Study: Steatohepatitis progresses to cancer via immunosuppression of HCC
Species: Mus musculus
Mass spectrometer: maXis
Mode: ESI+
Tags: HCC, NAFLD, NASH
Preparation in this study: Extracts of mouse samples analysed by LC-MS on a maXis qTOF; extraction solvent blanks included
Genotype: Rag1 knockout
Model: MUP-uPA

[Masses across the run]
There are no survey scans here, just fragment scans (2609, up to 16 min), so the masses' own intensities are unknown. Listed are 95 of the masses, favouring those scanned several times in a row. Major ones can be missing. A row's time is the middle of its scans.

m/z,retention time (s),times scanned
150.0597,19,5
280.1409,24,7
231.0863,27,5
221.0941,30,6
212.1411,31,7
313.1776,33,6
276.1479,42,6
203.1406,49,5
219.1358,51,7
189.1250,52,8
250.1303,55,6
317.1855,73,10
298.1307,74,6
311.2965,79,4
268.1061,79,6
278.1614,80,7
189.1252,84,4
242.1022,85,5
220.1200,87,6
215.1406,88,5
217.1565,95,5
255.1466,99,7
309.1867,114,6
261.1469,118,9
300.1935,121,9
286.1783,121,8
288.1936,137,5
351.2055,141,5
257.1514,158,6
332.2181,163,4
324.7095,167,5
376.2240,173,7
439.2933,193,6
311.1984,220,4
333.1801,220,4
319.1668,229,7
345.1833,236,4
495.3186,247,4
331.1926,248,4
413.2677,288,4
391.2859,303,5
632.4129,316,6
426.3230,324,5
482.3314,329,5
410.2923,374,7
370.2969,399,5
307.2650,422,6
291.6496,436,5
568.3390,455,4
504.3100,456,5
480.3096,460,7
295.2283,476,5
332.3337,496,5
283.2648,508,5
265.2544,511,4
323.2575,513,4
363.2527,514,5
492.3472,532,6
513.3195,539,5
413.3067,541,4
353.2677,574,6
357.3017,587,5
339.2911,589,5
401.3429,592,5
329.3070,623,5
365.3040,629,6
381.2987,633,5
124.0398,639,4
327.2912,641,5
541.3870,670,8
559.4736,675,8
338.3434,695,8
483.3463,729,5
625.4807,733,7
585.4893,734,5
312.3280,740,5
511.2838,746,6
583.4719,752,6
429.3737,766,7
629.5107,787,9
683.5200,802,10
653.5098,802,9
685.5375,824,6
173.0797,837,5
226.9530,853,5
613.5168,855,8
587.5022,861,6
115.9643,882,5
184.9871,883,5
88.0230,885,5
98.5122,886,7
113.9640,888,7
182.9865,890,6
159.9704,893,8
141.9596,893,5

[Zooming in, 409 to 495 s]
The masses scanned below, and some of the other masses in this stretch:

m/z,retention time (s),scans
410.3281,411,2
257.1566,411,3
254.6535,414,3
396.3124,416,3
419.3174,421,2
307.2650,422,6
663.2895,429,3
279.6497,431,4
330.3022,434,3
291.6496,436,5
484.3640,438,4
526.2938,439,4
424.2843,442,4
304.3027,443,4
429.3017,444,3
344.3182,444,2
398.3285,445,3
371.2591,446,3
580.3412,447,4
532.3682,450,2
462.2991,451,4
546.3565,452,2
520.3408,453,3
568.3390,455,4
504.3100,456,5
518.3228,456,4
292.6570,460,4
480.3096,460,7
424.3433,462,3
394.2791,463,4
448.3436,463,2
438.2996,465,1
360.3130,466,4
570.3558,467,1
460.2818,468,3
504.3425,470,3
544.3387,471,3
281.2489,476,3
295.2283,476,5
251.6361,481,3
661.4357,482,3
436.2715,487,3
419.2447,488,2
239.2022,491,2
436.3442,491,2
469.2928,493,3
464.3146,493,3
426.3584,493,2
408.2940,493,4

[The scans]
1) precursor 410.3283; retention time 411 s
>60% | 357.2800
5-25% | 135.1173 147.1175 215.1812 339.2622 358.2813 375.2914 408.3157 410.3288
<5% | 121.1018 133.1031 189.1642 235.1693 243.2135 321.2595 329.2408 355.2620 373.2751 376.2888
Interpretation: Likely ChenoDeoxyCholic acid, CC(CCC(=O)O)C1CCC2C3C(O)CC4CC(O)CCC4(C)C3CCC12C or a close isomer (C24H40O4, [M+NH4]+). (p = 0.83). Class: Steroids and steroid derivatives.
Assigned peaks:
410.3288 C24H44NO4+ precursor
375.2914 C24H39O3+ (H2O + NH3 lost)
357.2800 C24H37O2+ (2 H2O + NH3 lost)
215.1812 C16H23+
147.1175 C11H15+
135.1173 C10H15+

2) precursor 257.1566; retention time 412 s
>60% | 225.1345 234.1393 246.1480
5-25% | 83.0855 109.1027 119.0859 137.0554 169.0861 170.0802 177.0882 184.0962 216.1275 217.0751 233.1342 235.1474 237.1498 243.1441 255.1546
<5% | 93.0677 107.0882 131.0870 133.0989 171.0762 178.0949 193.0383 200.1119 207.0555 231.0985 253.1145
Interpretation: Neutral losses: HF to 237.1498. Fragments with one fitting formula: 109.1027 C8H13+, 83.0855 C6H11+.

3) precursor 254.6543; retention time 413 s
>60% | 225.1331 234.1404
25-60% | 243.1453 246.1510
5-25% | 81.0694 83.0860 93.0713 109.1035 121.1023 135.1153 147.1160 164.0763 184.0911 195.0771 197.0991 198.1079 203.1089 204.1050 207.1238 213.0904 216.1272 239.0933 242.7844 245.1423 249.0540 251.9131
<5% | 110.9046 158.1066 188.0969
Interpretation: No annotation.

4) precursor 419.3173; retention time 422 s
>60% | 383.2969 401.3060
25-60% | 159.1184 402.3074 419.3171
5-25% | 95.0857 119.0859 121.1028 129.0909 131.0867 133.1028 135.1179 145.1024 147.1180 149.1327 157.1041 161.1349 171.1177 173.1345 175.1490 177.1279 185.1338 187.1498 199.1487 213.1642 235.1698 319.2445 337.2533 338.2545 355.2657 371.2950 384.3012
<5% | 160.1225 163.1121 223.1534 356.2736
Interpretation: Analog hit: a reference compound | COC(=O)CCC(C)C1CCC2C3CC(=O)C4CC(O)CCC4(C)C3CCC12C | [M+H]+ | delta +14.0157 | +CH2. Ion C26H43O4+, neutral C26H42O4. Treat the relationship as a lead only.
Assigned peaks:
419.3171 C26H43O4+ precursor
401.3060 C26H41O3+ (H2O lost)
383.2969 C26H39O2+ (2 H2O lost)
355.2657 C24H35O2+
337.2533 C24H33O+
319.2445 C24H31+
213.1642 C16H21+
199.1487 C15H19+
187.1498 C14H19+
185.1338 C14H17+
177.1279 C12H17O+
175.1490 C13H19+
173.1345 C13H17+
171.1177 C13H15+
163.1121 C11H15O+
161.1349 C12H17+
159.1184 C12H15+
149.1327 C11H17+
147.1180 C11H15+
145.1024 C11H13+
135.1179 C10H15+
133.1028 C10H13+
131.0867 C10H11+
129.0909 C7H13O2+
121.1028 C9H13+
119.0859 C9H11+
95.0857 C7H11+

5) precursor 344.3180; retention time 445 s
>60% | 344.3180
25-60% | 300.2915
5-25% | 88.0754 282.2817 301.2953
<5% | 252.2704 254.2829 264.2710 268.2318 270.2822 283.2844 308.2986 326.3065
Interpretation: C20H42NO3+; most likely C20H41NO3 as [M+H]+. No structure assigned. (p = 0.74).
Assigned peaks:
344.3180 C20H42NO3+ precursor
326.3065 C20H40NO2+ (H2O lost)
300.2915 C18H38NO2+ (C2H4O lost)
282.2817 C18H36NO+ (C2H6O2 lost)
270.2822 C17H36NO+ (C3H6O2 lost)
264.2710 C18H34N+
252.2704 C17H34N+ (C3H8O3 lost)
88.0754 C4H10NO+
Ranked candidates for C20H41NO3 [M+H]+:
4-(hydroxymethyl)-2-methyl-6-tetradecyl-1,3-oxazinan-5-ol, CCCCCCCCCCCCCCC1OC(C)NC(CO)C1O: 0.10
not listed: 0.90

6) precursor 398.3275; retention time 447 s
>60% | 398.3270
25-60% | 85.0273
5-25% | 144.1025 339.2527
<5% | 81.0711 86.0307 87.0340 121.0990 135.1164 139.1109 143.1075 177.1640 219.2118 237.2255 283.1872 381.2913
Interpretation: The ion is C23H44NO4+. (p = 1.00). Class: Fatty Acyls.
Assigned peaks:
398.3270 C23H44NO4+ precursor
339.2527 C20H35O4+ (C3H9N lost)
219.2118 C16H27+ (C7H17NO4 lost)
144.1025 C7H14NO2+
139.1109 C9H15O+
135.1164 C10H15+
85.0273 C4H5O2+
81.0711 C6H9+

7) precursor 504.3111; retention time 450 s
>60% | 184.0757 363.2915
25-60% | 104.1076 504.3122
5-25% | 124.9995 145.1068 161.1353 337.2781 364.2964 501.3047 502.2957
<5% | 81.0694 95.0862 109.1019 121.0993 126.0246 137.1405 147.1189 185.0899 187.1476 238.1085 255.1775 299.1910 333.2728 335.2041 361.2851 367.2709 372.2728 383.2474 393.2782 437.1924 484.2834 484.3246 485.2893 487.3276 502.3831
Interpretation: The ion is C25H47NO7P+. (p = 0.97). Class: Glycerophospholipids.
Assigned peaks:
504.3122 C25H47NO7P+ precursor
363.2915 C23H39O3+ (C2H8NO4P lost)
147.1189 C11H15+
124.9995 C2H6O4P+
109.1019 C8H13+
104.1076 C5H14NO+
95.0862 C7H11+
81.0694 C6H9+

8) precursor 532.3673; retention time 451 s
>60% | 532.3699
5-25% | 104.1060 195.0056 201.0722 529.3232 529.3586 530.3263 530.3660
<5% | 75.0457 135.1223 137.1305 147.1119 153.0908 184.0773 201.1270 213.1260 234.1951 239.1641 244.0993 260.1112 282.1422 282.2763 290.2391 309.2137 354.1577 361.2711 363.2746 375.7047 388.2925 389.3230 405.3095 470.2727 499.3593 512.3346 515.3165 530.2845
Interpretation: Fragments with one fitting formula: 147.1119 C6H15N2O2+, 104.1060 C5H14NO+, 75.0457 C3H7O2+. Possible markers: 104.1060 (choline).

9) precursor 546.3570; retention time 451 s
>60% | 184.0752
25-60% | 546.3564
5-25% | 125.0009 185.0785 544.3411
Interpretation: Lipid: LPC 20:3 (C28H52NO7P, [M+H]+).
Assigned peaks:
546.3564 C28H53NO7P+ precursor
125.0009 C2H6O4P+

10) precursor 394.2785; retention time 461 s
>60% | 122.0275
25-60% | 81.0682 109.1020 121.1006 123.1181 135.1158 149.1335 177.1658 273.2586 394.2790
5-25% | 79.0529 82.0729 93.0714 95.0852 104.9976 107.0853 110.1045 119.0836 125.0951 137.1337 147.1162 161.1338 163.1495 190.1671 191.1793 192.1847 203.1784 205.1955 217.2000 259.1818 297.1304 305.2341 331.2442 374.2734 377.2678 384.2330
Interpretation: C23H40NO2S+; most likely C23H39NO2S as [M+H]+. No structure assigned. (p = 0.97). Class: Prenol lipids.
Assigned peaks:
394.2790 C23H40NO2S+ precursor
331.2442 C22H35S+ (CH5NO2 lost)
305.2341 C20H33S+ (C3H7NO2 lost)
273.2586 C20H33+ (C3H7NO2S lost)
217.2000 C13H29S+ (C10H11NO2 lost)
205.1955 C15H25+ (C8H15NO2S lost)
203.1784 C15H23+ (C8H17NO2S lost)
191.1793 C14H23+
177.1658 C13H21+
163.1495 C12H19+
161.1338 C12H17+
149.1335 C11H17+
147.1162 C11H15+
137.1337 C10H17+
135.1158 C10H15+
125.0951 C8H13O+
123.1181 C9H15+
122.0275 C3H8NO2S+
121.1006 C9H13+
109.1020 C8H13+
107.0853 C8H11+
95.0852 C7H11+
93.0714 C7H9+
79.0529 C6H7+
Ranked candidates for C23H39NO2S [M+H]+:
S-geranylgeranyl-cysteine, CC(C)=CCCC(C)=CCCC(C)=CCCC(C)=CCSCC(N)C(=O)O: 0.46
CC(C)=CCCC(C)=CCCC(C)=CCCC(C)=CCNC(CS)C(=O)O: 0.05
CC(C)=CCCC(C)=CCC(C=C(C)CCC=C(C)C)SCC(N)C(=O)O: 0.05
CC(C)=CCCC(C)=CCCC(C)=CCCC(C)=CCOC(=O)C(N)CS: 0.03
not listed: 0.41

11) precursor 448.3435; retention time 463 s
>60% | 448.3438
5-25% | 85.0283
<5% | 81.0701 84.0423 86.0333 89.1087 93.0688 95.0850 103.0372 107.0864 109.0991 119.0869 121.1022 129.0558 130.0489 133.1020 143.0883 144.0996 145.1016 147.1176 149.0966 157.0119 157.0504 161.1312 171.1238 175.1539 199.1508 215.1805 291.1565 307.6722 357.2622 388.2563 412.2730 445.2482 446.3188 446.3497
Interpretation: The ion is C27H46NO4+. (p = 0.97).
Assigned peaks:
448.3438 C27H46NO4+ precursor
215.1805 C16H23+
199.1508 C15H19+
157.0504 C7H9O4+
149.0966 C10H13O+
147.1176 C11H15+
145.1016 C11H13+
133.1020 C10H13+
130.0489 C5H8NO3+
129.0558 C6H9O3+
121.1022 C9H13+
119.0869 C9H11+
107.0864 C8H11+
95.0850 C7H11+
93.0688 C7H9+
85.0283 C4H5O2+
81.0701 C6H9+

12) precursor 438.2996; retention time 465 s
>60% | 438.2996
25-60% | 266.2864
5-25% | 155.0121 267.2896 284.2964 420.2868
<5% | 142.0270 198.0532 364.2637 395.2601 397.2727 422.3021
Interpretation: [M+H]+ of C21H44NO6P. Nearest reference: LPE O-16:1; the fit is partial. Compound class: ether lysophosphatidylethanolamine.
Assigned peaks:
438.2996 C21H45NO6P+ precursor
420.2868 C21H43NO5P+ (H2O lost)
284.2964 C18H38NO+ (C3H7O5P lost)
266.2864 C18H36N+ (C3H9O6P lost)
198.0532 C5H13NO5P+
142.0270 C2H9NO4P+

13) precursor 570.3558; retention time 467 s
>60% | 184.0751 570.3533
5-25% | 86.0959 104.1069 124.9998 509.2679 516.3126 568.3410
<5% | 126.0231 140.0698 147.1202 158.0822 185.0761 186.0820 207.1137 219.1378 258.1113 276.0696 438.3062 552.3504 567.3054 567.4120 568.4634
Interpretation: Lipid: LPC 22:5 (C30H52NO7P, [M+H]+).
Assigned peaks:
570.3533 C30H53NO7P+ precursor
516.3126 C26H47NO7P+ (C4H6 lost)
438.3062 C28H40NO3+
158.0822 C7H12NO3+
124.9998 C2H6O4P+
104.1069 C5H14NO+
86.0959 C5H12N+

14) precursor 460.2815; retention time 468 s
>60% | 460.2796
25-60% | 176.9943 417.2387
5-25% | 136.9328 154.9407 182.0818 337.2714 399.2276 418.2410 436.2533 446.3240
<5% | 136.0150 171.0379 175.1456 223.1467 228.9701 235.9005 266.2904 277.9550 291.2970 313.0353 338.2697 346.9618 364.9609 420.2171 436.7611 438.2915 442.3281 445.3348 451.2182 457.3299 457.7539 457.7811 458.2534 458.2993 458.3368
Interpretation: Appears at about the same time as scan 12, and the two masses fit one molecule, C21H44NO6P, as [M+H]+ there and [M+Na]+ here. So this ion is probably C21H44NNaO6P+.
Assigned peaks:
460.2796 C21H44NNaO6P+ precursor
417.2387 C19H39NaO6P+ (C2H5N lost)
399.2276 C19H37NaO5P+ (C2H7NO lost)
337.2714 C19H38NaO3+ (C2H6NO3P lost)

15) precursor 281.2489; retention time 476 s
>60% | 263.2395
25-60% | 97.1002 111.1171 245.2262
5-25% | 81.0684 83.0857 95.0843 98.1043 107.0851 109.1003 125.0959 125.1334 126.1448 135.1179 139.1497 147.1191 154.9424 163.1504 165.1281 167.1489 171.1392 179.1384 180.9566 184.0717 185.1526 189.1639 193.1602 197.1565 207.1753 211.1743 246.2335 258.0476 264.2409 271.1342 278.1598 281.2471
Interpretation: The ion is C18H33O2+. (p = 1.00).
Assigned peaks:
281.2471 C18H33O2+ precursor
263.2395 C18H31O+ (H2O lost)
245.2262 C18H29+ (2 H2O lost)
207.1753 C14H23O+ (C4H10O lost)
197.1565 C12H21O2+ (C6H12 lost)
193.1602 C13H21O+ (C5H12O lost)
185.1526 C11H21O2+ (C7H12 lost)
171.1392 C10H19O2+ (C8H14 lost)
165.1281 C11H17O+ (C7H16O lost)
163.1504 C12H19+ (C6H14O2 lost)
147.1191 C11H15+
139.1497 C10H19+ (C8H14O2 lost)
135.1179 C10H15+ (C8H18O2 lost)
125.1334 C9H17+ (C9H16O2 lost)
125.0959 C8H13O+ (C10H20O lost)
111.1171 C8H15+ (C10H18O2 lost)
109.1003 C8H13+ (C10H20O2 lost)
107.0851 C8H11+ (C10H22O2 lost)
97.1002 C7H13+ (C11H20O2 lost)
95.0843 C7H11+ (C11H22O2 lost)
83.0857 C6H11+ (C12H22O2 lost)

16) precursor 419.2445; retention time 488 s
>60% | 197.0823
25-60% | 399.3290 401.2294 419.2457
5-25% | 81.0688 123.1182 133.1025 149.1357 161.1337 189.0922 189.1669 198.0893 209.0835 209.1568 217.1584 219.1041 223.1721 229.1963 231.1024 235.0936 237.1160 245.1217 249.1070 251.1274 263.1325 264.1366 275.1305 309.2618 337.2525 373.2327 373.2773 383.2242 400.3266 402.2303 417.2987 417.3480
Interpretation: The ion is C24H35O6+. (p = 1.00). Class: Prenol lipids.
Assigned peaks:
419.2457 C24H35O6+ precursor
383.2242 C24H31O4+ (2 H2O lost)
275.1305 C16H19O4+ (C8H16O2 lost)
251.1274 C14H19O4+ (C10H16O2 lost)
237.1160 C13H17O4+ (C11H18O2 lost)
231.1024 C14H15O3+ (C10H20O3 lost)
229.1963 C17H25+ (C7H10O6 lost)
223.1721 C14H23O2+ (C10H12O4 lost)
219.1041 C13H15O3+
217.1584 C15H21O+
209.1568 C13H21O2+
209.0835 C11H13O4+
197.0823 C10H13O4+
189.1669 C14H21+
189.0922 C12H13O2+
161.1337 C12H17+
133.1025 C10H13+
123.1182 C9H15+
81.0688 C6H9+

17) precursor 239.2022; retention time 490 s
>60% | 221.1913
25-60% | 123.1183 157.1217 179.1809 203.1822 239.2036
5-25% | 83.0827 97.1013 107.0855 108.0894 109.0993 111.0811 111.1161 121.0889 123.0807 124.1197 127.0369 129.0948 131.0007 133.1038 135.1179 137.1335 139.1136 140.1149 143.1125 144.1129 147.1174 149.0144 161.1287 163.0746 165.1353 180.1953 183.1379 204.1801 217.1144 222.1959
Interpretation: The ion is C15H27O2+. (p = 1.00).
Assigned peaks:
239.2036 C15H27O2+ precursor
221.1913 C15H25O+ (H2O lost)
203.1822 C15H23+ (2 H2O lost)
183.1379 C11H19O2+ (C4H8 lost)
179.1809 C13H23+ (C2H4O2 lost)
157.1217 C9H17O2+ (C6H10 lost)
139.1136 C9H15O+ (C6H12O lost)
137.1335 C10H17+ (C5H10O2 lost)
135.1179 C10H15+ (C5H12O2 lost)
123.1183 C9H15+ (C6H12O2 lost)
123.0807 C8H11O+ (C7H16O lost)
111.1161 C8H15+ (C7H12O2 lost)
111.0811 C7H11O+ (C8H16O lost)
107.0855 C8H11+ (C7H16O2 lost)
97.1013 C7H13+ (C8H14O2 lost)

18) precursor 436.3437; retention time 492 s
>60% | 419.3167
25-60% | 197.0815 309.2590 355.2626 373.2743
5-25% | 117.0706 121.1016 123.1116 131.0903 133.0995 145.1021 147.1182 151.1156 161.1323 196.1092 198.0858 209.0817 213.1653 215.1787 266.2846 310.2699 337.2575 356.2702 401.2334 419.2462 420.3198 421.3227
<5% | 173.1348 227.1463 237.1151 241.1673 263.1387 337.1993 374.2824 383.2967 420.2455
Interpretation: The ion is C26H46NO4+. (p = 1.00). Class: Steroids and steroid derivatives.
Assigned peaks:
419.3167 C26H43O4+ (NH3 lost)
383.2967 C26H39O2+ (2 H2O + NH3 lost)
373.2743 C24H37O3+
355.2626 C24H35O2+
337.2575 C24H33O+
309.2590 C23H33+
266.2846 C18H36N+ (C8H10O4 lost)
237.1151 C13H17O4+ (C13H29N lost)
227.1463 C16H19O+
215.1787 C16H23+
213.1653 C16H21+
209.0817 C11H13O4+
197.0815 C10H13O4+
173.1348 C13H17+
161.1323 C12H17+
147.1182 C11H15+
145.1021 C11H13+
121.1016 C9H13+
117.0706 C9H9+

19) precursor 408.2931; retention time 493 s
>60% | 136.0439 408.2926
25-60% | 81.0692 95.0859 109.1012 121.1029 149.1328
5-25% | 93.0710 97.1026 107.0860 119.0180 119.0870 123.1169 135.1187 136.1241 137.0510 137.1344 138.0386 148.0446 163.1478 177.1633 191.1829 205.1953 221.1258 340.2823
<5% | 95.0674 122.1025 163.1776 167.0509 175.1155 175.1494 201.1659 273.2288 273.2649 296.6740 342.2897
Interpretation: C24H42NO2S+; most likely C24H41NO2S as [M+H]+. No structure assigned. (p = 0.94). Class: Prenol lipids.
Assigned peaks:
408.2926 C24H42NO2S+ precursor
273.2649 C17H37S+ (C7H5NO2 lost)
273.2288 C16H33OS+ (C8H9NO lost)
205.1953 C15H25+
177.1633 C13H21+
175.1494 C13H19+
175.1155 C9H19OS+
163.1478 C12H19+
149.1328 C11H17+
148.0446 C5H10NO2S+
138.0386 C7H8NS+
137.1344 C10H17+
136.0439 C4H10NO2S+
135.1187 C10H15+
123.1169 C9H15+
121.1029 C9H13+
119.0870 C9H11+
119.0180 C4H7O2S+
109.1012 C8H13+
107.0860 C8H11+
97.1026 C7H13+
95.0859 C7H11+
93.0710 C7H9+
81.0692 C6H9+
Ranked candidates for C24H41NO2S [M+H]+:
COC(=O)C(N)CSCC=C(C)CCC=C(C)CCC=C(C)CCC=C(C)C: 0.33
COC(=O)C(CS)NCC=C(C)CCC=C(C)CCC=C(C)CCC=C(C)C: 0.05
COC(=O)C(N)CSC(C=C(C)CCC=C(C)C)CC=C(C)CCC=C(C)C: 0.03
not listed: 0.59

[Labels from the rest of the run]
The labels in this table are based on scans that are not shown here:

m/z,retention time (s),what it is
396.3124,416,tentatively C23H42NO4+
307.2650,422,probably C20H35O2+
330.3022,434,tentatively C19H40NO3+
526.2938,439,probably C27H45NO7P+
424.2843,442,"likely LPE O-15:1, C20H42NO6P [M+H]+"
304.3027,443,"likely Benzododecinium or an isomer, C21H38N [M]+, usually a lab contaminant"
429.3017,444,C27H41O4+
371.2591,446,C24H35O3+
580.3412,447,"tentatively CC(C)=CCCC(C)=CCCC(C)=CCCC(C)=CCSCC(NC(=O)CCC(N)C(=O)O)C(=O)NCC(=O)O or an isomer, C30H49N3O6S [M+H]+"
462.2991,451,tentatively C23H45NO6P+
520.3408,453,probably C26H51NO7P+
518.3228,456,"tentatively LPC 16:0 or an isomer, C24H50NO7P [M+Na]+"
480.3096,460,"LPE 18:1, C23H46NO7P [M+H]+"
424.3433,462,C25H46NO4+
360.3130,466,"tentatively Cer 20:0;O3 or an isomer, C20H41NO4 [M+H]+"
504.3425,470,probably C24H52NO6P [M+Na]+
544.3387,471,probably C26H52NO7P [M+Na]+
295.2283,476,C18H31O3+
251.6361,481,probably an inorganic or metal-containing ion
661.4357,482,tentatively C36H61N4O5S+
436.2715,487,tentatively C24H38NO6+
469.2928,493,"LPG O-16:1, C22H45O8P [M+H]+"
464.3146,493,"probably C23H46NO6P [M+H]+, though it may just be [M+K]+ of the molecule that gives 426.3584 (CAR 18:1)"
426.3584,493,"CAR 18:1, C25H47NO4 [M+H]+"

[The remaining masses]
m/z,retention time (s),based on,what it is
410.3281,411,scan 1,"likely ChenoDeoxyCholic acid or an isomer, C24H40O4 [M+NH4]+"
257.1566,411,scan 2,unknown
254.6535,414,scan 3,unknown
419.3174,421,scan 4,probably C26H42O4 [M+H]+
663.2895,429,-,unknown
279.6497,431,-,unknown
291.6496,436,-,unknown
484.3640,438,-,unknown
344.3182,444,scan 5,probably C20H41NO3 [M+H]+
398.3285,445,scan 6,C23H44NO4+
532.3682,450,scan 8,unknown
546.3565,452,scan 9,"LPC 20:3, C28H52NO7P [M+H]+"
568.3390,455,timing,probably [M+Na]+ of the molecule that gives 546.3565 (LPC 20:3)
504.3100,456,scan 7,C25H47NO7P+
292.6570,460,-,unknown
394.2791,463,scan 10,probably C23H39NO2S [M+H]+
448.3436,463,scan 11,C27H46NO4+
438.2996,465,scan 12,"tentatively LPE O-16:1 or an isomer, C21H44NO6P [M+H]+"
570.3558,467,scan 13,"LPC 22:5, C30H52NO7P [M+H]+"
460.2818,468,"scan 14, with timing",probably [M+Na]+ of the molecule that gives 438.2996 (tentatively LPE O-16:1 or an isomer)
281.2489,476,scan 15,C18H33O2+
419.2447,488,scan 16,C24H35O6+
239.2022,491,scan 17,C15H27O2+
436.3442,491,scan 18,C26H46NO4+
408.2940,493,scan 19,probably C24H41NO2S [M+H]+

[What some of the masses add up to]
- At 452 s, 2 masses probably come from one molecule, LPC 20:3 (C28H52NO7P): 546.3565 [M+H]+ and 568.3390 [M+Na]+.
- At 465 s, 2 masses probably come from one molecule, tentatively LPE O-16:1 or an isomer (C21H44NO6P): 438.2996 [M+H]+ and 460.2818 [M+Na]+.